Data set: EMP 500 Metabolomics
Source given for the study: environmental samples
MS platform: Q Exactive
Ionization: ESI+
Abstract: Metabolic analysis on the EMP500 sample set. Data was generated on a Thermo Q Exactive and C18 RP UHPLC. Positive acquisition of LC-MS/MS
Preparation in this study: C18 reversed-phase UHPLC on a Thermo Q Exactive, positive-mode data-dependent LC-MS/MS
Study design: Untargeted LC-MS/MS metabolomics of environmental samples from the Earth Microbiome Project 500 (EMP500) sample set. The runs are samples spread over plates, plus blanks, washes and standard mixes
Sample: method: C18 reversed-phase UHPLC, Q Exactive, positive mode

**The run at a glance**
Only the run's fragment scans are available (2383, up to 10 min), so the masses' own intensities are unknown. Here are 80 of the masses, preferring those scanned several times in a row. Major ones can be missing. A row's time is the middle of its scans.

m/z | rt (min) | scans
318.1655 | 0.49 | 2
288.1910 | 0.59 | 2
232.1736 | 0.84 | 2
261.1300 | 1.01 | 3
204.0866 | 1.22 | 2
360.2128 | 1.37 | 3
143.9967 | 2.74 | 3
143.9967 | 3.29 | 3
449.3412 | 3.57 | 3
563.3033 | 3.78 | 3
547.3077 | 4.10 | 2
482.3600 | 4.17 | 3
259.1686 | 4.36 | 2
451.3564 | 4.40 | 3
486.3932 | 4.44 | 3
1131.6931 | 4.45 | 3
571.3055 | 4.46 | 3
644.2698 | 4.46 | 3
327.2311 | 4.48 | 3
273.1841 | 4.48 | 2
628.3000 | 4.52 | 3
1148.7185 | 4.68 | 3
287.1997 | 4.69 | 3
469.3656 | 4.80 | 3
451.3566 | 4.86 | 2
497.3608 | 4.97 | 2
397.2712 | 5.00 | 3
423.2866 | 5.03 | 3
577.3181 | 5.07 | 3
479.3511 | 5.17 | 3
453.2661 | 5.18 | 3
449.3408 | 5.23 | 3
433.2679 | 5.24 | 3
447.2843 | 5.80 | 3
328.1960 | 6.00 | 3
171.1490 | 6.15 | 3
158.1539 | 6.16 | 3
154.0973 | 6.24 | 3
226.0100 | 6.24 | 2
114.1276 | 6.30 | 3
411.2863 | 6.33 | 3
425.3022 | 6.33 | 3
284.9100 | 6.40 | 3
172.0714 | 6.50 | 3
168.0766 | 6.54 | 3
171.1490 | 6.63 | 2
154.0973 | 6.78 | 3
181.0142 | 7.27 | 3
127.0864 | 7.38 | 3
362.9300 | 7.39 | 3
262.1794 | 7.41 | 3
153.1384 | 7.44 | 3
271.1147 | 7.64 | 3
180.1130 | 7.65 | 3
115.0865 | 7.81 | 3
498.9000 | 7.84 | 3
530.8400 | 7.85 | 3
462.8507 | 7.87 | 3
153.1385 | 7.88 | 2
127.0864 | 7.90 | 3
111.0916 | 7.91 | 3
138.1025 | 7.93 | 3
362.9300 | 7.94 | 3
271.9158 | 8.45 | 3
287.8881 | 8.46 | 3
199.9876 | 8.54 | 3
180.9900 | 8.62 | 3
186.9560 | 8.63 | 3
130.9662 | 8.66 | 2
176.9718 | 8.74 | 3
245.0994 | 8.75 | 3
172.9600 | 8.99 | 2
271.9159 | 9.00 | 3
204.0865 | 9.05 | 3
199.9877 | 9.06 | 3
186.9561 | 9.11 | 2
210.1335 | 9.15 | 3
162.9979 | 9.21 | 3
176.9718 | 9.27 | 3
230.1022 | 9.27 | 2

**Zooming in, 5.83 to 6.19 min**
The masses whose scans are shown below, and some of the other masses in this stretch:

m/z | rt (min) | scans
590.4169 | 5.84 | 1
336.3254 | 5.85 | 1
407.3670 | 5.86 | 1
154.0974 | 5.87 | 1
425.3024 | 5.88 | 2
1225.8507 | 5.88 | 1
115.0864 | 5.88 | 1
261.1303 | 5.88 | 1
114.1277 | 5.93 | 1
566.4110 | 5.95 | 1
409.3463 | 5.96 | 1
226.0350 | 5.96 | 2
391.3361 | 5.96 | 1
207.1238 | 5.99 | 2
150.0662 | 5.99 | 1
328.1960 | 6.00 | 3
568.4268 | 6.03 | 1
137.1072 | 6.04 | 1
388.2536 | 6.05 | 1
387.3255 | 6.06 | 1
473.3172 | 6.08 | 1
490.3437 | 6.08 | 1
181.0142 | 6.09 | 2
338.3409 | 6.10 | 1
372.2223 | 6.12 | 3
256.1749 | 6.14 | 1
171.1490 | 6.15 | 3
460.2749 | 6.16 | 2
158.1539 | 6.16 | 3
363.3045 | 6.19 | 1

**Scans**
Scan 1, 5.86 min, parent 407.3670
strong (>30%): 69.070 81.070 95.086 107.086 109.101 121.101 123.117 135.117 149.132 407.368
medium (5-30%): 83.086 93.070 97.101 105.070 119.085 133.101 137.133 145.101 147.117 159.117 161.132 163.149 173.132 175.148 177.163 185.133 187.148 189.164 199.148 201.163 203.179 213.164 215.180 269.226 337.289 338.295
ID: The ion is C30H47+.
Annotated peaks: 69.070: C5H9+; 81.070: C6H9+; 83.086: C6H11+; 93.070: C7H9+; 95.086: C7H11+; 97.101: C7H13+; 105.070: C8H9+; 107.086: C8H11+; 109.101: C8H13+; 119.085: C9H11+; 121.101: C9H13+; 123.117: C9H15+; 133.101: C10H13+; 135.117: C10H15+; 137.133: C10H17+; 145.101: C11H13+; 147.117: C11H15+; 149.132: C11H17+; 159.117: C12H15+; 161.132: C12H17+; 163.149: C12H19+; 173.132: C13H17+; 175.148: C13H19+; 177.163: C13H21+; 185.133: C14H17+; 187.148: C14H19+; 189.164: C14H21+; 199.148: C15H19+; 201.163: C15H21+; 203.179: C15H23+; 213.164: C16H21+; 215.180: C16H23+; 269.226: C20H29+; 337.289: C25H37+ (loss of C5H10); 338.295: C25H38+•; 407.368: C30H47+ precursor

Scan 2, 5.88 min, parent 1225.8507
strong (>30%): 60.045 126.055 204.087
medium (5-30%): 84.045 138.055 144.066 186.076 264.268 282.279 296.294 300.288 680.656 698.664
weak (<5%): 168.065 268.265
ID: Ion C63H121N2O20+, likely [M+H]+ of C63H120N2O20; structure open. Class: Sphingolipids.
Annotated peaks: 60.045: C2H6NO+; 84.045: C4H6NO+; 126.055: C6H8NO2+; 138.055: C7H8NO2+; 144.066: C6H10NO3+; 186.076: C8H12NO4+; 204.087: C8H14NO5+; 264.268: C18H34N+; 282.279: C18H36NO+; 296.294: C19H38NO+; 300.288: C18H38NO2+

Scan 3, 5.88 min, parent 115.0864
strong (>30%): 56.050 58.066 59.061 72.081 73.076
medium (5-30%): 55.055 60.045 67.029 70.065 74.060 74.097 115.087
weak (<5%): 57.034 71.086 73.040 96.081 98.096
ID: Ion C5H11N2O+, likely [M+H]+ of C5H10N2O; structure open.
Ranked candidates for C5H10N2O [M+H]+: N-(1-aminopropylidene)acetamide, CCC(N)=NC(C)=O 0.06; N-ethanimidoyl-N-methylacetamide, CC(=N)N(C)C(C)=O 0.05; something else 0.89
Annotated peaks: 55.055: C4H7+ (loss of CH4N2O); 56.050: C3H6N+ (loss of C2H5NO); 57.034: C3H5O+ (loss of C2H6N2); 58.066: C3H8N+ (loss of C2H3NO); 59.061: C2H7N2+ (loss of C3H4O); 60.045: C2H6NO+ (loss of C3H5N); 67.029: C3H3N2+; 70.065: C4H8N+ (loss of CH3NO); 72.081: C4H10N+ (loss of HNCO); 73.040: C2H5N2O+ (loss of C3H6); 73.076: C3H9N2+ (loss of C2H2O); 74.060: C3H8NO+ (loss of C2H3N); 115.087: C5H11N2O+ precursor

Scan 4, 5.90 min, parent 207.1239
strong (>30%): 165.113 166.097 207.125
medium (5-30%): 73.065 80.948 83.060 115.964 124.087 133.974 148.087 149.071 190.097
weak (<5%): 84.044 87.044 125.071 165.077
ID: The ion is C10H15N4O+.
Annotated peaks: 73.065: C4H9O+; 83.060: C4H7N2+; 84.044: C4H6NO+; 124.087: C6H10N3+ (loss of C4H5NO); 125.071: C6H9N2O+ (loss of C4H6N2); 148.087: C8H10N3+ (loss of C2H5NO); 149.071: C8H9N2O+ (loss of C2H6N2); 165.113: C8H13N4+ (loss of C2H2O); 166.097: C8H12N3O+ (loss of C2H3N); 190.097: C10H12N3O+ (loss of NH3); 207.125: C10H15N4O+ precursor

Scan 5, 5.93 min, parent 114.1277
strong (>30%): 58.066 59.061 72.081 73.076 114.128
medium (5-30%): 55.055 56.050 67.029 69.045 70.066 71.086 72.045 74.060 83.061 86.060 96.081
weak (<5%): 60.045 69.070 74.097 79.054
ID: Ion C7H16N+, likely [M+H]+ of C7H15N; structure open.
Ranked candidates for C7H15N [M+H]+: N-ethenyl-3-methylbutan-1-amine, C=CNCCC(C)C 0.06; 1-(3-methylbutyl)aziridine, CC(C)CCN1CC1 0.05; something else 0.89
Annotated peaks: 55.055: C4H7+ (loss of C3H9N); 56.050: C3H6N+ (loss of C4H10); 58.066: C3H8N+ (loss of C4H8); 69.070: C5H9+ (loss of C2H7N); 70.066: C4H8N+ (loss of C3H8); 71.086: C5H11+ (loss of C2H5N); 72.081: C4H10N+ (loss of C3H6); 74.097: C4H12N+ (loss of C3H4); 114.128: C7H16N+ precursor

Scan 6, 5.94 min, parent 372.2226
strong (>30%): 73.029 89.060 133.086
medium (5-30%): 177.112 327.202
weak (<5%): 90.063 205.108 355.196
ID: Ion C15H34NO9+, likely [M+NH4]+ of C15H30O9; structure open.
Ranked candidates for C15H30O9 [M+NH4]+: O=COCCOCCOCCOCCOCCOCCOCCO (in silico) 0.22; O=C(O)CCOCCOCCOCCOCCOCCOCCO 0.05; something else 0.73
Annotated peaks: 73.029: C3H5O2+; 89.060: C4H9O2+; 133.086: C6H13O3+; 177.112: C8H17O4+; 327.202: C14H31O8+ (loss of CH3NO); 355.196: C15H31O9+ (loss of NH3)

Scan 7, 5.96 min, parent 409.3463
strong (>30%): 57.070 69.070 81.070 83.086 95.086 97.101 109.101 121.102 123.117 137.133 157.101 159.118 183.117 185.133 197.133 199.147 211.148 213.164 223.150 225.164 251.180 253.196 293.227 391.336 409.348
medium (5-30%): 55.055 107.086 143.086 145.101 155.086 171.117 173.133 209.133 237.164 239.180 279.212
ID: The ion is C29H45O+.
Annotated peaks: 55.055: C4H7+; 57.070: C4H9+; 69.070: C5H9+; 81.070: C6H9+; 83.086: C6H11+; 95.086: C7H11+; 97.101: C7H13+; 107.086: C8H11+; 109.101: C8H13+; 121.102: C9H13+; 123.117: C9H15+; 137.133: C10H17+; 143.086: C11H11+; 145.101: C11H13+; 155.086: C12H11+; 157.101: C12H13+; 159.118: C12H15+; 171.117: C13H15+; 173.133: C13H17+; 183.117: C14H15+; 185.133: C14H17+; 197.133: C15H17+; 199.147: C15H19+; 209.133: C16H17+; 211.148: C16H19+; 213.164: C16H21+; 225.164: C17H21+; 237.164: C18H21+; 239.180: C18H23+; 251.180: C19H23+; 253.196: C19H25+; 279.212: C21H27+; 293.227: C22H29+; 391.336: C29H43+ (loss of H2O); 409.348: C29H45O+ precursor

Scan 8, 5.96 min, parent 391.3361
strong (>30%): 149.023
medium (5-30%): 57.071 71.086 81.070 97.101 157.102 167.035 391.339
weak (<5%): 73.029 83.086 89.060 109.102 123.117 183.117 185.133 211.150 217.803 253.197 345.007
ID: The ion is C29H43+. This ion alone may not settle the call. Much of the strong signal is not assigned to this ion.

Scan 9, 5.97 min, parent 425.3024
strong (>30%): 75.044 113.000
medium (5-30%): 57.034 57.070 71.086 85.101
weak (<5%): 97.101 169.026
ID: Ion C21H46O6P+, likely [M+H]+ of C21H45O6P; structure open. Class: Glycerophospholipids.
Ranked candidates for C21H45O6P [M+H]+: CCCCCCCCCCCCCCCCCOCC(O)COP(=O)(O)OC (in silico) 0.15; COP(=O)(O)OCC(O)COCCCCCCCCCCCCCCC(C)C (in silico) 0.03; CCCCCCCC(C)CCCCCCCCOCC(O)COP(=O)(O)OC (in silico) 0.03; something else 0.79
Annotated peaks: 57.034: C3H5O+; 57.070: C4H9+; 71.086: C5H11+; 75.044: C3H7O2+; 85.101: C6H13+; 113.000: CH6O4P+

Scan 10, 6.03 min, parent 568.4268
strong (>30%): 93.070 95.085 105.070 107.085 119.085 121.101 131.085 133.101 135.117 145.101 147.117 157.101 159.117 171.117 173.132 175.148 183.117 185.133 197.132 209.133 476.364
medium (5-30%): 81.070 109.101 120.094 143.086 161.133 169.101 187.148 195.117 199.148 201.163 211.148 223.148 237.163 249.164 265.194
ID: Ranked ion formulas (unconfirmed): C36H59NO2P+, score 0.14. By mass alone: 173.132 C13H17+, 171.117 C13H15+, 169.101 C13H13+, 161.133 C12H17+, 159.117 C12H15+, 157.101 C12H13+, 147.117 C11H15+, 145.101 C11H13+, 143.086 C11H11+, 135.117 C10H15+, 133.101 C10H13+, 131.085 C10H11+, 121.101 C9H13+, 119.085 C9H11+, 109.101 C8H13+, 107.085 C8H11+, 105.070 C8H9+, 95.085 C7H11+, 93.070 C7H9+, 81.070 C6H9+.

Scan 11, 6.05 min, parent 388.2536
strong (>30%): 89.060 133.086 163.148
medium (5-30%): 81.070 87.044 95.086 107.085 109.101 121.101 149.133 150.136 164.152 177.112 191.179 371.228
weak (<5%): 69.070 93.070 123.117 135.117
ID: [M+NH4]+ of C16H34O9; probably Octaethylene glycol, OCCOCCOCCOCCOCCOCCOCCOCCO or a near isomer. Class: Organooxygen compounds.
Ranked candidates for C16H34O9 [M+NH4]+: Octaethylene glycol, OCCOCCOCCOCCOCCOCCOCCOCCO 0.43; something else 0.57
Annotated peaks: 69.070: C5H9+; 81.070: C6H9+; 87.044: C4H7O2+; 89.060: C4H9O2+; 93.070: C7H9+; 95.086: C7H11+; 107.085: C8H11+; 109.101: C8H13+; 121.101: C9H13+; 133.086: C6H13O3+; 149.133: C11H17+; 163.148: C12H19+; 177.112: C8H17O4+; 191.179: C14H23+; 371.228: C16H35O9+ (loss of NH3)

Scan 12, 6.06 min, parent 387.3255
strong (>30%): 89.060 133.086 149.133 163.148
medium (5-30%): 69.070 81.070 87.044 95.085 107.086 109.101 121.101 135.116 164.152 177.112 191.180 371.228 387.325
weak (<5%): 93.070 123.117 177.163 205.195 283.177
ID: Best ion formula, uncertain: C26H43O2+.
Ranked candidates for C26H42O2 [M+H]+: COC(=O)C=C(C)CCC1=C(C)CCC2C1(C)CCC1C(C)(C)CCCC12C 0.14; COC(=O)C1C(C)=CCC2C1(C)CCC1C3(C)CCCC(C)(C)C3CCC21C 0.09; COC(=O)C=C(C)CCC1C(C)=CCC2C1(C)CCC1C(C)(C)CCCC12C 0.07; something else 0.70
Annotated peaks: 69.070: C5H9+; 81.070: C6H9+; 87.044: C4H7O2+; 95.085: C7H11+; 107.086: C8H11+; 109.101: C8H13+; 121.101: C9H13+; 123.117: C9H15+; 135.116: C10H15+; 149.133: C11H17+; 163.148: C12H19+; 177.163: C13H21+; 191.180: C14H23+; 387.325: C26H43O2+ precursor

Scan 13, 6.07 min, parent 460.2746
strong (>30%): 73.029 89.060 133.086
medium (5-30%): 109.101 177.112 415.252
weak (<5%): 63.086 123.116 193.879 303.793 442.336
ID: Ion C19H42NO11+, likely [M+NH4]+ of C19H38O11; structure open.
Ranked candidates for C19H38O11 [M+NH4]+: O=COCCOCCOCCOCCOCCOCCOCCOCCOCCO (in silico) 0.21; something else 0.79
Annotated peaks: 73.029: C3H5O2+; 89.060: C4H9O2+; 109.101: C8H13+; 123.116: C9H15+; 133.086: C6H13O3+; 177.112: C8H17O4+; 415.252: C18H39O10+ (loss of CH3NO)

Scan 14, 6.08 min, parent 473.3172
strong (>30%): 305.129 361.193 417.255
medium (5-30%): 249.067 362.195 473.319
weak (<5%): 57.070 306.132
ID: Ion C29H46O3P+, likely [M+H]+ of C29H45O3P; structure open. Class: Benzene and substituted derivatives.
Ranked candidates for C29H45O3P [M+H]+: CC(C)(C)c1ccc(OP(C)(=O)Oc2ccc(C(C)(C)C)cc2C(C)(C)C)c(C(C)(C)C)c1 0.25; bis(2,4-ditert-butylphenyl) methyl phosphite, COP(Oc1ccc(C(C)(C)C)cc1C(C)(C)C)Oc1ccc(C(C)(C)C)cc1C(C)(C)C 0.14; Cc1cc(C(C)(C)C)c(OP(O)Oc2ccc(C(C)(C)C)cc2C(C)(C)C)c(C(C)(C)C)c1 0.11; something else 0.50
Annotated peaks: 57.070: C4H9+; 249.067: C13H14O3P+; 305.129: C17H22O3P+; 361.193: C21H30O3P+; 417.255: C25H38O3P+ (loss of C4H8); 473.319: C29H46O3P+ precursor

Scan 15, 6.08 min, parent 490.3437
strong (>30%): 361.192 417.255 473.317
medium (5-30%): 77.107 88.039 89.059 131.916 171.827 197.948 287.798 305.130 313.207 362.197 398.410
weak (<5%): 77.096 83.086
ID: Comes out with scan 14, and the two masses fit one molecule, C29H45O3P, as [M+H]+ there and [M+NH4]+ here. That would make the ion C29H49NO3P+.
Annotated peaks: 83.086: C6H11+; 305.130: C17H22O3P+; 361.192: C21H30O3P+; 417.255: C25H38O3P+ (loss of C4H11N); 473.317: C29H46O3P+ (loss of NH3)

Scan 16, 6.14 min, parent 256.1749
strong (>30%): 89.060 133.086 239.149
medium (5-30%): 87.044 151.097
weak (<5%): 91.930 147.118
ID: [M+NH4]+ of C10H22O6: pentaethylene glycol, OCCOCCOCCOCCOCCO. Class: Organooxygen compounds.
Ranked candidates for C10H22O6 [M+NH4]+: pentaethylene glycol, OCCOCCOCCOCCOCCO 0.91; something else 0.09
Annotated peaks: 87.044: C4H7O2+; 89.060: C4H9O2+ (*CCOCCO); 133.086: C6H13O3+ (*CCOCCOCCO); 151.097: C6H15O4+ (*OCCOCCOCCO); 239.149: C10H23O6+ (loss of NH3)

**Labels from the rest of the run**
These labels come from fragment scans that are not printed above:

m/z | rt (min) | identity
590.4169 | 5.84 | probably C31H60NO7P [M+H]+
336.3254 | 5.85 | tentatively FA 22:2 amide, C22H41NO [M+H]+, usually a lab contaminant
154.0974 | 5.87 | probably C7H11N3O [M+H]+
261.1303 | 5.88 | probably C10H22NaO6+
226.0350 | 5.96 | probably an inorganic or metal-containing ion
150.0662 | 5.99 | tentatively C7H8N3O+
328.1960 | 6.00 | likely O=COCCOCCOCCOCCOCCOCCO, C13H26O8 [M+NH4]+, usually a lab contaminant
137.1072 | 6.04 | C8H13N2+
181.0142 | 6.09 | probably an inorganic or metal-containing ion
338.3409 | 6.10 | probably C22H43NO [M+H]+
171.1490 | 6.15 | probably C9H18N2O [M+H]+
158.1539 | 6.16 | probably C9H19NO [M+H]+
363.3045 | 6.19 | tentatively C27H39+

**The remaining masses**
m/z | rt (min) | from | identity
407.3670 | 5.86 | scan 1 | C30H47+
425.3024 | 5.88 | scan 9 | probably C21H45O6P [M+H]+
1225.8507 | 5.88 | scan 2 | probably C63H120N2O20 [M+H]+
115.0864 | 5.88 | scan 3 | probably C5H10N2O [M+H]+
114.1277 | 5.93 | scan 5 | probably C7H15N [M+H]+
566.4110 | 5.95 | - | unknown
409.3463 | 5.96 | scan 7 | C29H45O+
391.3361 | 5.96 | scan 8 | probably C29H43+ (the spectrum may be mixed)
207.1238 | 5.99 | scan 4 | C10H15N4O+
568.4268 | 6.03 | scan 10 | unknown
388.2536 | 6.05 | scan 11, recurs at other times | likely Octaethylene glycol or an isomer, C16H34O9 [M+NH4]+, usually a lab contaminant (perhaps background, or a peak's tail)
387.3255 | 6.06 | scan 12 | tentatively C26H43O2+
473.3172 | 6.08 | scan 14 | probably C29H45O3P [M+H]+
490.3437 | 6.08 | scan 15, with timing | probably [M+NH4]+ of the molecule that gives 473.3172 (C29H45O3P)
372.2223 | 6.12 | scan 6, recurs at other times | probably C15H30O9 [M+NH4]+ (perhaps background, or a peak's tail)
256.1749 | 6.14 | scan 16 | pentaethylene glycol, C10H22O6 [M+NH4]+, usually a lab contaminant
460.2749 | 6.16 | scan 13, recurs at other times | probably C19H38O11 [M+NH4]+ (perhaps background, or a peak's tail)

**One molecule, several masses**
- At 6.08 min, 2 masses probably come from one molecule, C29H45O3P: 473.3172 [M+H]+ and 490.3437 [M+NH4]+.